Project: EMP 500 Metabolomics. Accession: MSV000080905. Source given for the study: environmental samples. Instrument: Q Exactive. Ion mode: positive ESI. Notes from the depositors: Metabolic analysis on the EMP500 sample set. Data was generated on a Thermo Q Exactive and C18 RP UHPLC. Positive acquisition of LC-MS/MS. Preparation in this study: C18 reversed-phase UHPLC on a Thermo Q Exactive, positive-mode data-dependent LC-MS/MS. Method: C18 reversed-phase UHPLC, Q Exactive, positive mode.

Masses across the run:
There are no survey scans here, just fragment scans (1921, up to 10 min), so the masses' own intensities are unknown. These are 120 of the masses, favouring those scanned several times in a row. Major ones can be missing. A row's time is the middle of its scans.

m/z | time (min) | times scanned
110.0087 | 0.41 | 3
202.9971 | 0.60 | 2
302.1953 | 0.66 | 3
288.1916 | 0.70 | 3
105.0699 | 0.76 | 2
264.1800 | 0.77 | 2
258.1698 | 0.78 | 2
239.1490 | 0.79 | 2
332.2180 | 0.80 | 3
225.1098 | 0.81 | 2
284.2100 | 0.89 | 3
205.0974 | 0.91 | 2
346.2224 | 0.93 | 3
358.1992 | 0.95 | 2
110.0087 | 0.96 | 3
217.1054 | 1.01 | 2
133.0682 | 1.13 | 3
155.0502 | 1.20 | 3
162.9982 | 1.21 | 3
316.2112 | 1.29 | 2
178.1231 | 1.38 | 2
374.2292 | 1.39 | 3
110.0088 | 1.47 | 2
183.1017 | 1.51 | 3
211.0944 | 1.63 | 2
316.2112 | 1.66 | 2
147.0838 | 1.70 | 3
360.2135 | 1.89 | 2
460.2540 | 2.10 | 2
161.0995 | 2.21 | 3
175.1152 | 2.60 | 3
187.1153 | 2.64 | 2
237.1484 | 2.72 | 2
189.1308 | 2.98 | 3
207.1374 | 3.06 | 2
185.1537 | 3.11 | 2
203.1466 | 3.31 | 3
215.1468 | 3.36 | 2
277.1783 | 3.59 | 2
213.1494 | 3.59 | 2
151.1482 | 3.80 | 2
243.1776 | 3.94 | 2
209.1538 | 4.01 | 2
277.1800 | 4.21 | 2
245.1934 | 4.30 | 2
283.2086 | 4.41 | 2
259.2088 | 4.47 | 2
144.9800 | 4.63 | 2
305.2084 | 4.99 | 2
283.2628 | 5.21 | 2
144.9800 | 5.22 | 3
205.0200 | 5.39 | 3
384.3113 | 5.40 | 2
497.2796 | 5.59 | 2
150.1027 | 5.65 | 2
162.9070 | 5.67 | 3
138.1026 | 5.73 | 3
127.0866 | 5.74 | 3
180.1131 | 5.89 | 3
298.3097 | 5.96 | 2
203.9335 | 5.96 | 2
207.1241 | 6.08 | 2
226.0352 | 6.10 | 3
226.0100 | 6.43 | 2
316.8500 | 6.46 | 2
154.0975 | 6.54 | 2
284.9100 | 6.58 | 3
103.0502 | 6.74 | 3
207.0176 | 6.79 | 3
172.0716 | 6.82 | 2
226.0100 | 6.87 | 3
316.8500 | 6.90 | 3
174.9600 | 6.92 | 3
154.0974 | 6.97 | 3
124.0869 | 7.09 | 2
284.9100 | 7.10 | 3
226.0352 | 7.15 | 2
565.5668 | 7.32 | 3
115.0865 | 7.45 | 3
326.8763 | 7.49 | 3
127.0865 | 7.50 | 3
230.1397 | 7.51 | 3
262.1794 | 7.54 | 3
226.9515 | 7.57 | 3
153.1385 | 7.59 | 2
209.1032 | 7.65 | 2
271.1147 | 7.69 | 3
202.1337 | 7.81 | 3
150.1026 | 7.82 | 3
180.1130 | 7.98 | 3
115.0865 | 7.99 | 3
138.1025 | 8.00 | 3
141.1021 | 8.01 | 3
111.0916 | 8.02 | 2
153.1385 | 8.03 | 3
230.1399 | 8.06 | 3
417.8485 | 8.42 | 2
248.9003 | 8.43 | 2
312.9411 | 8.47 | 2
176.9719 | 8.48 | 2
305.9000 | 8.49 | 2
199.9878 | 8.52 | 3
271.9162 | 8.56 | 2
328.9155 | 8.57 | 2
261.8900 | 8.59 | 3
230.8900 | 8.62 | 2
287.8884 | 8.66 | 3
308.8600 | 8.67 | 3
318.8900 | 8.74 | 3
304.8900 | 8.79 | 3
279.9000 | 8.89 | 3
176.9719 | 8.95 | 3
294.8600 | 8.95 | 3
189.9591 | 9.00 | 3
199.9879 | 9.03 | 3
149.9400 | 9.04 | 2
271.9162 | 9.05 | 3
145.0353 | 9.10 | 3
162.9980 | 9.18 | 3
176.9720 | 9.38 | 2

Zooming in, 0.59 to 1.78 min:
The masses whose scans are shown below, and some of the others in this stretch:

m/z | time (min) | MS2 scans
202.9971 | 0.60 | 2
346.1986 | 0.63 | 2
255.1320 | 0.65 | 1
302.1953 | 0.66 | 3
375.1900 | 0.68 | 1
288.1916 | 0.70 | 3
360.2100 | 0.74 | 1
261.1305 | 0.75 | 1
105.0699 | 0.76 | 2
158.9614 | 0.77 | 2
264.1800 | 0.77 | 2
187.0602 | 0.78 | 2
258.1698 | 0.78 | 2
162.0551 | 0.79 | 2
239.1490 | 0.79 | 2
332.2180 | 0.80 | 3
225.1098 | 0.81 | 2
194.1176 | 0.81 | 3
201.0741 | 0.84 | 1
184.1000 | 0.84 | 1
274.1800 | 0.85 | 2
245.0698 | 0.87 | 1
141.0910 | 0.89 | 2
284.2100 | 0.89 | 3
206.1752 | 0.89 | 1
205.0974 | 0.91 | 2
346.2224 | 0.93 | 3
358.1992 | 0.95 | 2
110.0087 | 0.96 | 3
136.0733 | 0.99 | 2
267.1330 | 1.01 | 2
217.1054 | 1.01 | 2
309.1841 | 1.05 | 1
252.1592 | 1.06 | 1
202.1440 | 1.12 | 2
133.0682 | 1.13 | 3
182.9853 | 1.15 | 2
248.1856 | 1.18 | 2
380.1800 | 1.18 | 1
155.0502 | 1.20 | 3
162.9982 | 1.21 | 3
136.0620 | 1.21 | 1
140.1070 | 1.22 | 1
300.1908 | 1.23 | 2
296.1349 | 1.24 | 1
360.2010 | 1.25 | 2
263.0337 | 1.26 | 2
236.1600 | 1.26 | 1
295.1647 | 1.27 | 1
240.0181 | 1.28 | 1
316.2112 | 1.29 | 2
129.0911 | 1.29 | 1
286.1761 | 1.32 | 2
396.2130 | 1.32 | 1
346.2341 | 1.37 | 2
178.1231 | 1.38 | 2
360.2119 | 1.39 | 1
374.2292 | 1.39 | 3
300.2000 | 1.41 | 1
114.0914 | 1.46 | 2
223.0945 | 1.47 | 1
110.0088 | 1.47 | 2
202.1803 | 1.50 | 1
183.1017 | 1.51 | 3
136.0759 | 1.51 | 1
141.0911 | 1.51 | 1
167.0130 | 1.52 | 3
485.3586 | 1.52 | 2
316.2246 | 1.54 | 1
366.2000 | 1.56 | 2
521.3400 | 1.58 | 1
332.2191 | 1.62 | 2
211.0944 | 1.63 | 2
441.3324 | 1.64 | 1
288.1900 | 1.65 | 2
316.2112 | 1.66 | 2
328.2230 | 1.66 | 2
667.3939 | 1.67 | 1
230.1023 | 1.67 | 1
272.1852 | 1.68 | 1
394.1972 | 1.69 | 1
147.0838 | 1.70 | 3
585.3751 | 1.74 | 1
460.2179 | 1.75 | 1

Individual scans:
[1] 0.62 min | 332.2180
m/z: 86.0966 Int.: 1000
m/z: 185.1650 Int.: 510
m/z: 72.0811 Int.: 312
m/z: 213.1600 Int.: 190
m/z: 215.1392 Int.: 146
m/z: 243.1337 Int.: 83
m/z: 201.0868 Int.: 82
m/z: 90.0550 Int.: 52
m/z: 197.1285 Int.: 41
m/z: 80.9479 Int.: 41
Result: [M+H]+ of C15H29N3O5; a weak lead is Leu-Val-Thr, CC(C)CC(N)C(=O)NC(C(=O)NC(C(=O)O)C(C)O)C(C)C or something close to it.
Possible structures for C15H29N3O5 [M+H]+ (probability):
- Leu-Val-Thr, CC(C)CC(N)C(=O)NC(C(=O)NC(C(=O)O)C(C)O)C(C)C (0.09)
- Val-Leu-Thr, CC(C)CC(NC(=O)C(N)C(C)C)C(=O)NC(C(=O)O)C(C)O (0.05)
- Ile-Val-Thr, CCC(C)C(N)C(=O)NC(C(=O)NC(C(=O)O)C(C)O)C(C)C (0.04)
- other (0.82)
Peak assignments:
- 243.1337: C11H19N2O4+ loss of C4H11NO
- 215.1392: C10H19N2O3+ loss of C5H11NO2
- 213.1600: C11H21N2O2+ loss of C4H9NO3
- 201.0868: C8H13N2O4+ loss of C7H17NO
- 197.1285: C10H17N2O2+ loss of C5H13NO3
- 185.1650: C10H21N2O+ loss of C5H9NO4
- 90.0550: C3H8NO2+
- 86.0966: C5H12N+
- 72.0811: C4H10N+

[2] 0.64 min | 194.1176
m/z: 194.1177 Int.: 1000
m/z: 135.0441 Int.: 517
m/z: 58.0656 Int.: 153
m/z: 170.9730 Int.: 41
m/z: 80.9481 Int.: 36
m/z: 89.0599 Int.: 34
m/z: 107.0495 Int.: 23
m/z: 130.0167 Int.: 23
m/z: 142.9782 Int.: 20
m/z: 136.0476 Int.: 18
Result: Ion C11H16NO2+, likely [M]+ of C11H16NO2; structure open.
Possible structures for C11H16NO2 [M]+ (probability):
- (4-carboxyphenyl)methyl-trimethylazanium, C[N+](C)(C)Cc1ccc(C(=O)O)cc1 (0.57)
- (3-carboxyphenyl)methyl-trimethylazanium, C[N+](C)(C)Cc1cccc(C(=O)O)c1 (0.06)
- other (0.37)
Peak assignments:
- 194.1177: C11H16NO2+ precursor
- 135.0441: C8H7O2+ loss of C3H9N
- 107.0495: C7H7O+ loss of C4H9NO
- 58.0656: C3H8N+ loss of C8H8O2

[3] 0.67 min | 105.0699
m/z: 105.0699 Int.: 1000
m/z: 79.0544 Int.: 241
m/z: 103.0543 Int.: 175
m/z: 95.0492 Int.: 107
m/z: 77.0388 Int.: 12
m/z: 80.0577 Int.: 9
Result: Composition C8H9+; not identified further.

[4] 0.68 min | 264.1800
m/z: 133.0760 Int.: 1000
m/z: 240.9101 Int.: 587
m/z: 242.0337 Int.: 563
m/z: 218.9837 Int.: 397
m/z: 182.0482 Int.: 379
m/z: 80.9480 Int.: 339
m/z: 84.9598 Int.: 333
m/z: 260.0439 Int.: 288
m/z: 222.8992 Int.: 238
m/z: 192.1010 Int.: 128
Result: Tentative composition C12H26NO5+. A better scan would help confirm this. Much of the strong signal is not assigned to this ion.

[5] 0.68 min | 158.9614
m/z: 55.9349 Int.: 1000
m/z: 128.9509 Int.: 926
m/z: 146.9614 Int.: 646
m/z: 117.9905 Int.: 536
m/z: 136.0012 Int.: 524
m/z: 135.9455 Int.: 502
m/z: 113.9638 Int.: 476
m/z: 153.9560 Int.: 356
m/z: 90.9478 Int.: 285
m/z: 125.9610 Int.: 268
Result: Likely salt cluster ion.

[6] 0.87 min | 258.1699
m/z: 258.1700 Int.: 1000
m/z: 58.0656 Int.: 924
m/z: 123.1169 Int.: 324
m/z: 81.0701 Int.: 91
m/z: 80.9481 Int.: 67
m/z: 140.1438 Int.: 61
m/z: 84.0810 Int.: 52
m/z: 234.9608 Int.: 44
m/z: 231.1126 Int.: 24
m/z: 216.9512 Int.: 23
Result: Ion C13H24NO4+, likely [M+H]+ of C13H23NO4; structure open.
Possible structures for C13H23NO4 [M+H]+ (probability):
- 4-oxo-4-(2,2,6,6-tetramethylpiperidin-4-yl)oxybutanoic acid, CC1(C)CC(OC(=O)CCC(=O)O)CC(C)(C)N1 (0.39)
- COC(=O)CC(=O)OC1CC(C)(C)NC(C)(C)C1 (0.07)
- other (0.54)
Peak assignments:
- 258.1700: C13H24NO4+ precursor
- 140.1438: C9H18N+ loss of C4H6O4
- 123.1169: C9H15+ loss of C4H9NO4
- 84.0810: C5H10N+ loss of C8H14O4
- 81.0701: C6H9+ loss of C7H15NO4
- 58.0656: C3H8N+

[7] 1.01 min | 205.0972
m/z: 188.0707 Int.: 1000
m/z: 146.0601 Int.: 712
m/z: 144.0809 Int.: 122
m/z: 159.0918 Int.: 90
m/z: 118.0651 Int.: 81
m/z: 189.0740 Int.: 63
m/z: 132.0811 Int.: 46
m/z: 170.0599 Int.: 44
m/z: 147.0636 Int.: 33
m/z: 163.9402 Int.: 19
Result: Neutral formula C11H12N2O2 ([M+H]+); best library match Tryptophan, SMILES NC(Cc1c[nH]c2ccccc12)C(=O)O. The spectrum does not separate it from O=C(O)CNCc1c[nH]c2ccccc12.
Peak assignments:
- 188.0707: C11H10NO2+ loss of NH3
- 170.0599: C11H8NO+ loss of H2O + NH3
- 159.0918: C10H11N2+ loss of CH2O2
- 146.0601: C9H8NO+ loss of C2H5NO
- 144.0809: C10H10N+ loss of CH3NO2
- 132.0811: C9H10N+ loss of C2H3NO2
- 118.0651: C8H8N+ loss of C3H5NO2

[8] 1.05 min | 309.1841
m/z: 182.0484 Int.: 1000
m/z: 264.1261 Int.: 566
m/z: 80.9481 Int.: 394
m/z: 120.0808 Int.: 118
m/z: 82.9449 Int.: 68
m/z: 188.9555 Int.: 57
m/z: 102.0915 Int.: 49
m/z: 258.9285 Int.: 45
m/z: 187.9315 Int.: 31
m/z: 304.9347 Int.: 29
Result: Mass differences fit C2H7N to 264.1261. By mass alone: 120.0808 C8H10N+.

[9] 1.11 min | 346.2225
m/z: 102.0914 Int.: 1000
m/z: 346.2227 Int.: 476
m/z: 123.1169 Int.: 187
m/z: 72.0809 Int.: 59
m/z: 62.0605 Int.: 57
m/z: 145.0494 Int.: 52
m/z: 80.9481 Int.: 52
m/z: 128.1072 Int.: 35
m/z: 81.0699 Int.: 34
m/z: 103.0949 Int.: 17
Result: Ion C17H32NO6+, likely [M+H]+ of C17H31NO6; structure open.
Possible structures for C17H31NO6 [M+H]+ (probability):
- CC1(C)CC(OC(=O)CCC(=O)OCCO)CC(C)(C)N1CCO (in silico) (0.16)
- CC1(C)CC(OCCOC(=O)CCC(=O)O)CC(C)(C)N1CCO (in silico) (0.05)
- other (0.79)
Peak assignments:
- 346.2227: C17H32NO6+ precursor
- 145.0494: C6H9O4+
- 123.1169: C9H15+
- 102.0914: C5H12NO+
- 72.0809: C4H10N+
- 62.0605: C2H8NO+

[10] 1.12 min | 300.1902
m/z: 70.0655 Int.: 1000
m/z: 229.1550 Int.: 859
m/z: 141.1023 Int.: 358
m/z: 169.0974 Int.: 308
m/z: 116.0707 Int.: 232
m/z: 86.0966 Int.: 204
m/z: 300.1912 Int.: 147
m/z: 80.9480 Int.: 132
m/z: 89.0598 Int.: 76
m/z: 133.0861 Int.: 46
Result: Ion C14H26N3O4+, likely [M+H]+ of C14H25N3O4; structure open.
Possible structures for C14H25N3O4 [M+H]+ (probability):
- Ala-Pro-Ile, CCC(C)C(NC(=O)C1CCCN1C(=O)C(C)N)C(=O)O (0.08)
- Ala-Pro-Leu, CC(C)CC(NC(=O)C1CCCN1C(=O)C(C)N)C(=O)O (0.06)
- other (0.86)
Peak assignments:
- 300.1912: C14H26N3O4+ precursor
- 229.1550: C11H21N2O3+ loss of C3H5NO
- 169.0974: C8H13N2O2+ loss of C6H13NO2
- 141.1023: C7H13N2O+ loss of C7H13NO3
- 116.0707: C5H10NO2+ loss of C9H16N2O2
- 86.0966: C5H12N+
- 70.0655: C4H8N+

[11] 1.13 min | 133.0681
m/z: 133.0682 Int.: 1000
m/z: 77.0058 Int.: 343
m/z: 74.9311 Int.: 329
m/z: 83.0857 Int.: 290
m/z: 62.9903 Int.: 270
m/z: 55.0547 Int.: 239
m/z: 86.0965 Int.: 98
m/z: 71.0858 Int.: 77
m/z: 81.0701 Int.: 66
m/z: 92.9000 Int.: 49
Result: Mass differences fit C4H8 to 77.0058. By mass alone: 83.0857 C6H11+, 71.0858 C5H11+, 55.0547 C4H7+.

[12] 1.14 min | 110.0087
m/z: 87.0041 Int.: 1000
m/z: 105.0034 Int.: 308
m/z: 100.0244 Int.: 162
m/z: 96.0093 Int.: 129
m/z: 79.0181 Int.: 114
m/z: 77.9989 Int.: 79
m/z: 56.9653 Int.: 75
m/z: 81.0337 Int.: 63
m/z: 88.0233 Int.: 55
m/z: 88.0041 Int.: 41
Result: Reads as magnesium adduct ion (MgC3H4NO2+).

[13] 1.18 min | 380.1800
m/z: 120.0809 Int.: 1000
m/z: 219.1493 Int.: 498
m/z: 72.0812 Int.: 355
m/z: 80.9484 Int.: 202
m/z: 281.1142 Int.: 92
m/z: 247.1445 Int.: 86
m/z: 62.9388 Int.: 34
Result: [M+H]+ of C18H25N3O6; a weak lead is Val-Phe-Asp, CC(C)C(N)C(=O)NC(Cc1ccccc1)C(=O)NC(CC(=O)O)C(=O)O or something close to it.
Peak assignments:
- 281.1142: C13H17N2O5+ loss of C5H9NO
- 247.1445: C14H19N2O2+ loss of C4H7NO4
- 219.1493: C13H19N2O+ loss of C5H7NO5
- 120.0809: C8H10N+
- 72.0812: C4H10N+

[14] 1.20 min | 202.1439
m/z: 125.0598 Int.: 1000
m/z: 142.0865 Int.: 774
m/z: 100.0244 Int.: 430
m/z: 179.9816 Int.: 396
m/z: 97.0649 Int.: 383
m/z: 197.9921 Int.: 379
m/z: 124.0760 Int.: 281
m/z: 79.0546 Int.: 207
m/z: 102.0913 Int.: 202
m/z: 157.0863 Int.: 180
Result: Composition C10H20NO3+; not identified further.
Peak assignments:
- 157.0863: C8H13O3+ loss of C2H7N
- 142.0865: C7H12NO2+ loss of C3H8O
- 125.0598: C7H9O2+
- 124.0760: C7H10NO+
- 102.0913: C5H12NO+ loss of C5H8O2
- 97.0649: C6H9O+ loss of C4H11NO2
- 79.0546: C6H7+

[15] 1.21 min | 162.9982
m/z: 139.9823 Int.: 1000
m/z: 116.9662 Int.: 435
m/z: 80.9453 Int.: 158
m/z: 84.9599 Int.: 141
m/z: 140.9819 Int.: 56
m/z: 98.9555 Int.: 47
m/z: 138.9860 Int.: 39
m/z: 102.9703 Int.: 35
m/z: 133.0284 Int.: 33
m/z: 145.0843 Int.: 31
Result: Likely inorganic or metal-containing ion.

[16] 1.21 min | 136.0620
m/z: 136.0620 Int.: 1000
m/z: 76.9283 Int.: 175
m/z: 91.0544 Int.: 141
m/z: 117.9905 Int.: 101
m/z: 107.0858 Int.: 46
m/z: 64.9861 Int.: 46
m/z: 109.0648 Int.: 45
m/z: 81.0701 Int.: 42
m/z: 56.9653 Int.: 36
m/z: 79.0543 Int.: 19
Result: Tentative composition C5H6N5+. A better scan would help confirm this.

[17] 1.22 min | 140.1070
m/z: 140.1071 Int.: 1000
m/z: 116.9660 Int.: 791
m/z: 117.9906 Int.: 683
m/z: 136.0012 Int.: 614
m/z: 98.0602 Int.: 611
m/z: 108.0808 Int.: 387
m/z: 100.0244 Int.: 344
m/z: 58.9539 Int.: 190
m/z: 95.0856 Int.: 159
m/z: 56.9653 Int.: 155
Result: Composition C8H14NO+; not identified further. Much of the strong signal is not assigned to this ion.

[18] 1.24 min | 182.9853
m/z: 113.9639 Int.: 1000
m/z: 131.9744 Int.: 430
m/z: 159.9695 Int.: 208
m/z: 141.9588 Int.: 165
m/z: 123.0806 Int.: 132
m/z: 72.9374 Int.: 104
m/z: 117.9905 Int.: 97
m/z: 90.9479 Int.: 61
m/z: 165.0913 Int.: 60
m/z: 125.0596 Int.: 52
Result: Likely inorganic or metal-containing ion.

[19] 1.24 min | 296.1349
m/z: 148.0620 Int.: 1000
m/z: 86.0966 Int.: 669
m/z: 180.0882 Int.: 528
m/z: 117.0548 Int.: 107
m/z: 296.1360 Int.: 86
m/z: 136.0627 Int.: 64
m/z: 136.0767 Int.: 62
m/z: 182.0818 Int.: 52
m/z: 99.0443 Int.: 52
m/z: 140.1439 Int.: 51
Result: Ion C12H18N5O4+, likely [M+H]+ of C12H17N5O4; structure open.
Peak assignments:
- 296.1360: C12H18N5O4+ precursor
- 182.0818: C9H12NO3+ loss of C3H6N4O
- 180.0882: C7H10N5O+ loss of C5H8O3
- 148.0620: C6H6N5+ loss of C6H12O4
- 140.1439: C9H18N+ loss of C3N4O4
- 136.0767: C8H10NO+ loss of C4H8N4O3
- 136.0627: C5H6N5+ loss of C7H12O4
- 117.0548: C5H9O3+ loss of C7H9N5O
- 99.0443: C5H7O2+ loss of C7H11N5O2
- 86.0966: C5H12N+

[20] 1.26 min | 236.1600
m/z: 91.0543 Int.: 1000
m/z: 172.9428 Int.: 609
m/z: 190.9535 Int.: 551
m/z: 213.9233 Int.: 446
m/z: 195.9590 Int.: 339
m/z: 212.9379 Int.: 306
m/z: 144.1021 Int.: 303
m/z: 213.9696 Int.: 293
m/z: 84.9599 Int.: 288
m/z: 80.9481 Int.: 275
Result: No confident match or formula.

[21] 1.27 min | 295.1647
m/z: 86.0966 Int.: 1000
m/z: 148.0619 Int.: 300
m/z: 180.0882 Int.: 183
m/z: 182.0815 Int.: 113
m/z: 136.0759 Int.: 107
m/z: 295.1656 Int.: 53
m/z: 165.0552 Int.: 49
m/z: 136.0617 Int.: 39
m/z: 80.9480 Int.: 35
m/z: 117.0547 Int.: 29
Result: [M+H]+ of C15H22N2O4; a weak lead is H-Leu-Tyr-OH, CC(C)CC(N)C(=O)NC(Cc1ccc(O)cc1)C(=O)O or something close to it.
Peak assignments:
- 295.1656: C15H23N2O4+ precursor
- 182.0815: C9H12NO3+ loss of C6H11NO
- 165.0552: C9H9O3+ loss of C6H14N2O
- 136.0759: C8H10NO+ loss of C7H13NO3
- 86.0966: C5H12N+

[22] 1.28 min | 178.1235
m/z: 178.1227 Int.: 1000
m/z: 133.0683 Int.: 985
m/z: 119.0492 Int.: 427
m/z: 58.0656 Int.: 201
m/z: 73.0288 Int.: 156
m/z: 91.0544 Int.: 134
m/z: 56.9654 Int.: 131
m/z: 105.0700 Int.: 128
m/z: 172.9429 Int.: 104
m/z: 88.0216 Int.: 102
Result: Composition C11H16NO+; not identified further. A better scan would help confirm this.

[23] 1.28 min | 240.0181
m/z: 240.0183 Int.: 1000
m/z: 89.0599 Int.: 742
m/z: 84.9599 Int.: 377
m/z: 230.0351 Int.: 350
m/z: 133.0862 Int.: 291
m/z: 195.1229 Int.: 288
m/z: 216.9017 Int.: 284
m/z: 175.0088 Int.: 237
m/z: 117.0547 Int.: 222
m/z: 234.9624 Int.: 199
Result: By mass alone: 117.0547 C5H9O3+, 89.0599 C4H9O2+. Commonly read as 89.0599 (polyethylene glycol unit), though other structures fit.

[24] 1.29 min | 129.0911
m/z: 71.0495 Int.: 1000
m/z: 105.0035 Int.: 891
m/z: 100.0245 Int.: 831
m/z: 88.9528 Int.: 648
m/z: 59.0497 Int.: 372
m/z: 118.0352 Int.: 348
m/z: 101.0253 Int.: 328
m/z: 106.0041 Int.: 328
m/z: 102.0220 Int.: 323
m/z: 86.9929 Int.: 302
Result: Composition C7H13O2+; not identified further. A better scan would help confirm this. Much of the strong signal is not assigned to this ion.

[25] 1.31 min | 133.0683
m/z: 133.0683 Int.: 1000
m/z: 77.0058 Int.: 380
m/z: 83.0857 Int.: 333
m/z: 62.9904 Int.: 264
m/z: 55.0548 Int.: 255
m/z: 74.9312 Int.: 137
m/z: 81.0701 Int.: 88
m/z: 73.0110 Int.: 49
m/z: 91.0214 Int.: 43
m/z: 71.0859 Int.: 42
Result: Mass differences fit C3H6 to 91.0214, C4H8 to 77.0058. By mass alone: 83.0857 C6H11+, 71.0859 C5H11+, 55.0548 C4H7+.

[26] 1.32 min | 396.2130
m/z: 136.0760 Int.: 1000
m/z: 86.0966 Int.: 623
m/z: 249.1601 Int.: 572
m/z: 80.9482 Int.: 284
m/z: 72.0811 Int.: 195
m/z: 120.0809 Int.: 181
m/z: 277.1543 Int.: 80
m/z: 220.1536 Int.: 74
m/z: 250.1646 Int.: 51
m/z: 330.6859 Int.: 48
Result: [M+H]+ of C19H29N3O6; a weak lead is Leu-Tyr-Thr, CC(C)CC(N)C(=O)NC(Cc1ccc(O)cc1)C(=O)NC(C(=O)O)C(C)O or something close to it.
Peak assignments:
- 277.1543: C15H21N2O3+ loss of C4H9NO3
- 249.1601: C14H21N2O2+ loss of C5H9NO4
- 220.1536: C10H22NO4+ loss of C9H8N2O2
- 136.0760: C8H10NO+
- 120.0809: C8H10N+
- 86.0966: C5H12N+
- 72.0811: C4H10N+

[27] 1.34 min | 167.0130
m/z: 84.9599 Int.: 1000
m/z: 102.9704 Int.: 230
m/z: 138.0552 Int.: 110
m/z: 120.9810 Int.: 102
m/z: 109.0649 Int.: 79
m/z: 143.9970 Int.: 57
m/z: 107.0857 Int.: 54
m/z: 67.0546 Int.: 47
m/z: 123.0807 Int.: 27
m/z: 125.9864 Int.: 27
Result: Likely inorganic or metal-containing ion.

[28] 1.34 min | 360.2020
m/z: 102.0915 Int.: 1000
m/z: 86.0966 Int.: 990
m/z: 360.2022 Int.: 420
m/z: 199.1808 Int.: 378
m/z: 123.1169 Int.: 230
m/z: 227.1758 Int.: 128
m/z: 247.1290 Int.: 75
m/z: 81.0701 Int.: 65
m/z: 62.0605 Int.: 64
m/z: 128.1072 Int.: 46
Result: By mass alone: 123.1169 C9H15+, 86.0966 C5H12N+, 81.0701 C6H9+, 62.0605 C2H8NO+. Commonly read as 86.0966 (leucine or isoleucine immonium), though other structures fit.

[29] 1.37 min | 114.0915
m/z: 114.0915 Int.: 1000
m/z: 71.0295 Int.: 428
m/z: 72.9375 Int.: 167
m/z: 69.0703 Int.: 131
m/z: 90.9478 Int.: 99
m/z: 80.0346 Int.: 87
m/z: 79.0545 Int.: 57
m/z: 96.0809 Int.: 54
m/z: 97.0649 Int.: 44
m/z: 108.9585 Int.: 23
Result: Composition C6H12NO+; not identified further.

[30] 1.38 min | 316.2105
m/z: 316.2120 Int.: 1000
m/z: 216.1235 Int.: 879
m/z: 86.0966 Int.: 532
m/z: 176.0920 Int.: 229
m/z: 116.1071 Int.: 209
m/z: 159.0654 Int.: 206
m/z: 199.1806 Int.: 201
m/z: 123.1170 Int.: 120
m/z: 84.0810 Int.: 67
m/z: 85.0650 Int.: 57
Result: Tentatively COC(=O)CCC(=O)OCCN1C(C)(C)CC(O)CC1(C)C (C16H29NO5, [M+H]+).
Possible structures for C16H29NO5 [M+H]+ (probability):
- COC(=O)CCC(=O)OCCN1C(C)(C)CC(O)CC1(C)C (0.55)
- C=C(CC(=O)OC)OOCCN1C(C)(C)CC(O)CC1(C)C (0.04)
- other (0.41)
Peak assignments:
- 316.2120: C16H30NO5+ precursor
- 216.1235: C10H18NO4+ loss of C6H12O
- 176.0920: C7H14NO4+ loss of C9H16O
- 159.0654: C7H11O4+ loss of C9H19NO
- 123.1170: C9H15+ loss of C7H15NO5
- 116.1071: C6H14NO+
- 86.0966: C5H12N+
- 85.0650: C5H9O+
- 84.0810: C5H10N+

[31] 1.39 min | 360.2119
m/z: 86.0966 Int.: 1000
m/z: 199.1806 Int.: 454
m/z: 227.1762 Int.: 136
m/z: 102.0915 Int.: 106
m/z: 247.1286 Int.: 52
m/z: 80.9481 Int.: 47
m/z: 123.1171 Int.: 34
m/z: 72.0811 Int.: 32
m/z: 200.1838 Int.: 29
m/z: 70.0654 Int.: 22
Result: Ion C16H30N3O6+, likely [M+H]+ of C16H29N3O6; structure open.
Possible structures for C16H29N3O6 [M+H]+ (probability):
- Ile-Ile-Asp, CCC(C)C(N)C(=O)NC(C(=O)NC(CC(=O)O)C(=O)O)C(C)CC (0.11)
- Ile-Leu-Asp, CCC(C)C(N)C(=O)NC(CC(C)C)C(=O)NC(CC(=O)O)C(=O)O (0.09)
- Leu-Ile-Asp, CCC(C)C(NC(=O)C(N)CC(C)C)C(=O)NC(CC(=O)O)C(=O)O (0.08)
- Leu-Leu-Asp, CC(C)CC(N)C(=O)NC(CC(C)C)C(=O)NC(CC(=O)O)C(=O)O (0.06)
- other (0.66)
Peak assignments:
- 247.1286: C10H19N2O5+ loss of C6H11NO
- 227.1762: C12H23N2O2+ loss of C4H7NO4
- 199.1806: C11H23N2O+ loss of C5H7NO5
- 102.0915: C5H12NO+
- 86.0966: C5H12N+

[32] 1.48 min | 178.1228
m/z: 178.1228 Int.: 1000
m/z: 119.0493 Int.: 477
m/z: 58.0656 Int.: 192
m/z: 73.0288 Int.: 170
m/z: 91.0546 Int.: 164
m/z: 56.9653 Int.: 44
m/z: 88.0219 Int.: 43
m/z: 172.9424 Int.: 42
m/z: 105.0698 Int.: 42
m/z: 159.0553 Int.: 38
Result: Composition C11H16NO+; not identified further.
Possible structures for C11H16NO [M]+ (probability):
- trimethyl(phenacyl)azanium, C[N+](C)(C)CC(=O)c1ccccc1 (0.40)
- (2-formylphenyl)methyl-trimethylazanium, C[N+](C)(C)Cc1ccccc1C=O (0.14)
- (3-formylphenyl)methyl-trimethylazanium, C[N+](C)(C)Cc1cccc(C=O)c1 (0.10)
- (4-formylphenyl)methyl-trimethylazanium, C[N+](C)(C)Cc1ccc(C=O)cc1 (0.03)
- other (0.33)
Peak assignments:
- 178.1228: C11H16NO+ precursor
- 119.0493: C8H7O+ loss of C3H9N
- 105.0698: C8H9+ loss of C3H7NO
- 91.0546: C7H7+ loss of C4H9NO
- 58.0656: C3H8N+ loss of C8H8O

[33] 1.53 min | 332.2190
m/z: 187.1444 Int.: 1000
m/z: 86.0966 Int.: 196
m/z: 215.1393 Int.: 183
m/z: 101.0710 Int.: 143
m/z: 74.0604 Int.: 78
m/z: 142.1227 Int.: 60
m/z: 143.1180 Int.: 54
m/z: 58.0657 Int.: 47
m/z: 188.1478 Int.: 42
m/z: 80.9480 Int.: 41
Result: Ion C15H30N3O5+, likely [M+H]+ of C15H29N3O5; structure open.
Possible structures for C15H29N3O5 [M+H]+ (probability):
- Thr-Leu-Val, CC(C)CC(NC(=O)C(N)C(C)O)C(=O)NC(C(=O)O)C(C)C (0.16)
- Thr-Ile-Val, CCC(C)C(NC(=O)C(N)C(C)O)C(=O)NC(C(=O)O)C(C)C (0.11)
- other (0.73)
Peak assignments:
- 215.1393: C10H19N2O3+ loss of C5H11NO2
- 187.1444: C9H19N2O2+ loss of C6H11NO3
- 143.1180: C7H15N2O+ loss of C8H15NO4
- 142.1227: C8H16NO+ loss of C7H14N2O4
- 101.0710: C4H9N2O+
- 86.0966: C5H12N+
- 74.0604: C3H8NO+
- 58.0657: C3H8N+

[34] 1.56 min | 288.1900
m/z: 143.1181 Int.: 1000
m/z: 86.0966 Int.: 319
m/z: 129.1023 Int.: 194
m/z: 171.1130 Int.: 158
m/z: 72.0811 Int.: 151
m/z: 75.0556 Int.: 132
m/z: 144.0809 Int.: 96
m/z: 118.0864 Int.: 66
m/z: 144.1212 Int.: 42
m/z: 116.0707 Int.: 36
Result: Ion C13H26N3O4+, likely [M+H]+ of C13H25N3O4; structure open.
Possible structures for C13H25N3O4 [M+H]+ (probability):
- Gly-Ile-Val, CCC(C)C(NC(=O)CN)C(=O)NC(C(=O)O)C(C)C (0.23)
- Gly-Leu-Val, CC(C)CC(NC(=O)CN)C(=O)NC(C(=O)O)C(C)C (0.07)
- other (0.70)
Peak assignments:
- 171.1130: C8H15N2O2+ loss of C5H11NO2
- 144.0809: C10H10N+
- 143.1181: C7H15N2O+ loss of C6H11NO3
- 129.1023: C6H13N2O+ loss of C7H13NO3
- 118.0864: C5H12NO2+ loss of C8H14N2O2
- 86.0966: C5H12N+
- 75.0556: C2H7N2O+
- 72.0811: C4H10N+

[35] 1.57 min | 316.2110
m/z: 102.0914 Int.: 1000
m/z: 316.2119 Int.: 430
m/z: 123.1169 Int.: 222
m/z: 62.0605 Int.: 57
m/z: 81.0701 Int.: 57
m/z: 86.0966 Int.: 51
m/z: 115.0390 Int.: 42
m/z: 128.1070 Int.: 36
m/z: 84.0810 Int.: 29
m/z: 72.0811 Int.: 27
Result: Ion C16H30NO5+, likely [M+H]+ of C16H29NO5; structure open. Class: Fatty Acyls.
Possible structures for C16H29NO5 [M+H]+ (probability):
- COC(=O)CCC(=O)OCCN1C(C)(C)CC(O)CC1(C)C (0.11)
- CC1(C)CC(OC(=O)CCCC(=O)O)CC(C)(C)N1CCO (in silico) (0.03)
- COC(=O)CCC(=O)OC1CC(C)(C)N(CCO)C(C)(C)C1 (in silico) (0.03)
- other (0.83)
Peak assignments:
- 316.2119: C16H30NO5+ precursor
- 123.1169: C9H15+ loss of C7H15NO5
- 115.0390: C5H7O3+
- 102.0914: C5H12NO+
- 86.0966: C5H12N+
- 81.0701: C6H9+
- 62.0605: C2H8NO+

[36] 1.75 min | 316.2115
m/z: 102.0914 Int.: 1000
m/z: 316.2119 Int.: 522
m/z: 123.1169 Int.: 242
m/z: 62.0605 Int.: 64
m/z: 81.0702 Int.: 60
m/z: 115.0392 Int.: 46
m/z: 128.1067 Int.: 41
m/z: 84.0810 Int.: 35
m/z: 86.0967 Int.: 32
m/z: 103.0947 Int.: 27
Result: Ion C16H30NO5+, likely [M+H]+ of C16H29NO5; structure open.
Possible structures for C16H29NO5 [M+H]+ (probability):
- COC(=O)CCC(=O)OCCN1C(C)(C)CC(O)CC1(C)C (0.11)
- CC1(C)CC(OC(=O)CCCC(=O)O)CC(C)(C)N1CCO (in silico) (0.03)
- COC(=O)CCC(=O)OC1CC(C)(C)N(CCO)C(C)(C)C1 (in silico) (0.03)
- other (0.83)
Peak assignments:
- 316.2119: C16H30NO5+ precursor
- 128.1067: C7H14NO+ loss of C9H16O4
- 123.1169: C9H15+ loss of C7H15NO5
- 115.0392: C5H7O3+
- 102.0914: C5H12NO+
- 81.0702: C6H9+
- 62.0605: C2H8NO+

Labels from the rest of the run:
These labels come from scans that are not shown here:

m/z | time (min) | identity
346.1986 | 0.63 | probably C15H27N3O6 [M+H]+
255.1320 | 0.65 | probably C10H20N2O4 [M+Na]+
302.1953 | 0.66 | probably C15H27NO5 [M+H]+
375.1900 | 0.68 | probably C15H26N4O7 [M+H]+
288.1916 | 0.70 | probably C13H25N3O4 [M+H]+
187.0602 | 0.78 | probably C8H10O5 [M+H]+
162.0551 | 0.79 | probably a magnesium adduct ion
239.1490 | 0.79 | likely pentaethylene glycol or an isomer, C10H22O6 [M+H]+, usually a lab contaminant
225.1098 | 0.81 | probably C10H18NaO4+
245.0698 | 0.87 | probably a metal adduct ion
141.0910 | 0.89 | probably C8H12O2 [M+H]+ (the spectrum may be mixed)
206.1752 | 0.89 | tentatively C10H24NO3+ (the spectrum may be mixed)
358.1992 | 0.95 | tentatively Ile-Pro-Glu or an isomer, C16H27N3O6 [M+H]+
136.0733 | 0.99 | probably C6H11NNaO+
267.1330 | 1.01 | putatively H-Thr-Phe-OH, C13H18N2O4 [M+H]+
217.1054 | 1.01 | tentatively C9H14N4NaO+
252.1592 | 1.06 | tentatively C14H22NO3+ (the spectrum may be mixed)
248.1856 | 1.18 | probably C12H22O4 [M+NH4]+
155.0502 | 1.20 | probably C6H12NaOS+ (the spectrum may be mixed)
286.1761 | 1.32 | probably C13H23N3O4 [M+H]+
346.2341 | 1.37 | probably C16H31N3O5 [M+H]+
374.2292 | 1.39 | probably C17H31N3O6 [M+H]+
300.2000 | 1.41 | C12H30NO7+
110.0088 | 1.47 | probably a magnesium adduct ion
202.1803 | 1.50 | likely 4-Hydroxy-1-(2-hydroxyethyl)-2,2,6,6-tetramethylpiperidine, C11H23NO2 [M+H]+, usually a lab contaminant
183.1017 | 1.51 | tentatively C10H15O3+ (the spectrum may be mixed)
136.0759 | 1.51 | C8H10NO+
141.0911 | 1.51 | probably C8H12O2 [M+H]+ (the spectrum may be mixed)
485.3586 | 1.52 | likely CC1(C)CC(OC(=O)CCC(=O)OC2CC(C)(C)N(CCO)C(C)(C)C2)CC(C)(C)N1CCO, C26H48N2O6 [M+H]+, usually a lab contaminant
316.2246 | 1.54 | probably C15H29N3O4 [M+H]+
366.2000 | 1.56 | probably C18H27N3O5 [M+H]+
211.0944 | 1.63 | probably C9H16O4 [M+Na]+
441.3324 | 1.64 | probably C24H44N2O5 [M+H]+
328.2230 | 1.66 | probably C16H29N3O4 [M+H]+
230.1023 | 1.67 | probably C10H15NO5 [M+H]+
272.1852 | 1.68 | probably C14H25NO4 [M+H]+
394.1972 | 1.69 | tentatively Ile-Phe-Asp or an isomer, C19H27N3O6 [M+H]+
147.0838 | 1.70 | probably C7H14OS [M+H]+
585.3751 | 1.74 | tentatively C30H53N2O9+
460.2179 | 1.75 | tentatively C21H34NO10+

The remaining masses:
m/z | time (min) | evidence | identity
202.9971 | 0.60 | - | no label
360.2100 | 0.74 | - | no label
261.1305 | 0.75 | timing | probably [M+Na]+ of the molecule that gives 239.1490 (likely pentaethylene glycol or an isomer), usually a lab contaminant
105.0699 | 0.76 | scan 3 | probably C8H9+
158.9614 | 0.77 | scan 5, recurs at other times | probably a salt cluster ion (perhaps background, or a peak's tail)
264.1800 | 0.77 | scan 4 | tentatively C12H26NO5+ (the spectrum may be mixed)
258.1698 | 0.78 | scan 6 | probably C13H23NO4 [M+H]+
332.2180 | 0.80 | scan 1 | tentatively Leu-Val-Thr or an isomer, C15H29N3O5 [M+H]+
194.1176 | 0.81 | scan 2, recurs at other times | probably C11H16NO2 [M]+ (perhaps background, or a peak's tail)
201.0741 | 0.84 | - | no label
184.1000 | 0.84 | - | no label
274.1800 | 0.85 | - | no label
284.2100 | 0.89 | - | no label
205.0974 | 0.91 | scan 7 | putatively Tryptophan or an isomer, C11H12N2O2 [M+H]+
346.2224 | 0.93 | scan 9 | probably C17H31NO6 [M+H]+
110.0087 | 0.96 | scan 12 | probably a magnesium adduct ion
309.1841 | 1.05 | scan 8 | no label
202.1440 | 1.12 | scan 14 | C10H20NO3+
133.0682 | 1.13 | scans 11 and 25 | no label
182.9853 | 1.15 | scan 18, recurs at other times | probably an inorganic or metal-containing ion (perhaps background, or a peak's tail)
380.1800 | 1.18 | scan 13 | tentatively Val-Phe-Asp or an isomer, C18H25N3O6 [M+H]+
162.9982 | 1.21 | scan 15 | probably an inorganic or metal-containing ion
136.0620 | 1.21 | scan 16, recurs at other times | tentatively C5H6N5+ (perhaps background, or a peak's tail)
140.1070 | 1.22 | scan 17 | probably C8H14NO+ (the spectrum may be mixed)
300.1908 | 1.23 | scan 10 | probably C14H25N3O4 [M+H]+
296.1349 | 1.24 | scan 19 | probably C12H17N5O4 [M+H]+
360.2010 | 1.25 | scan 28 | no label
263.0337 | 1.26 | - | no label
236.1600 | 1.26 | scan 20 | no label
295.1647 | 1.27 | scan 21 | tentatively H-Leu-Tyr-OH or an isomer, C15H22N2O4 [M+H]+
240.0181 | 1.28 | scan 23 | no label
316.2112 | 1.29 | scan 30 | tentatively COC(=O)CCC(=O)OCCN1C(C)(C)CC(O)CC1(C)C, C16H29NO5 [M+H]+, usually a lab contaminant
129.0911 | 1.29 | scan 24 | probably C7H13O2+ (the spectrum may be mixed)
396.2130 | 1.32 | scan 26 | tentatively Leu-Tyr-Thr or an isomer, C19H29N3O6 [M+H]+
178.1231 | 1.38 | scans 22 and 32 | probably C11H16NO+
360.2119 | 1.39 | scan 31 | probably C16H29N3O6 [M+H]+
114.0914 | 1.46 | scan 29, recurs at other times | probably C6H12NO+ (perhaps background, or a peak's tail)
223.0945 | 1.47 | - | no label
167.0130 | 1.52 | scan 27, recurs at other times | probably an inorganic or metal-containing ion (perhaps background, or a peak's tail)
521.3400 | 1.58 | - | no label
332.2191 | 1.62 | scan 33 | probably C15H29N3O5 [M+H]+
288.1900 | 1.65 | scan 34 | probably C13H25N3O4 [M+H]+
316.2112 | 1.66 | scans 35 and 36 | probably C16H29NO5 [M+H]+
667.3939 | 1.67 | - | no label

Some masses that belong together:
- At 0.79 min, 2 masses probably come from one molecule, likely pentaethylene glycol or an isomer (C10H22O6), usually a lab contaminant: 239.1490 [M+H]+ and 261.1305 [M+Na]+.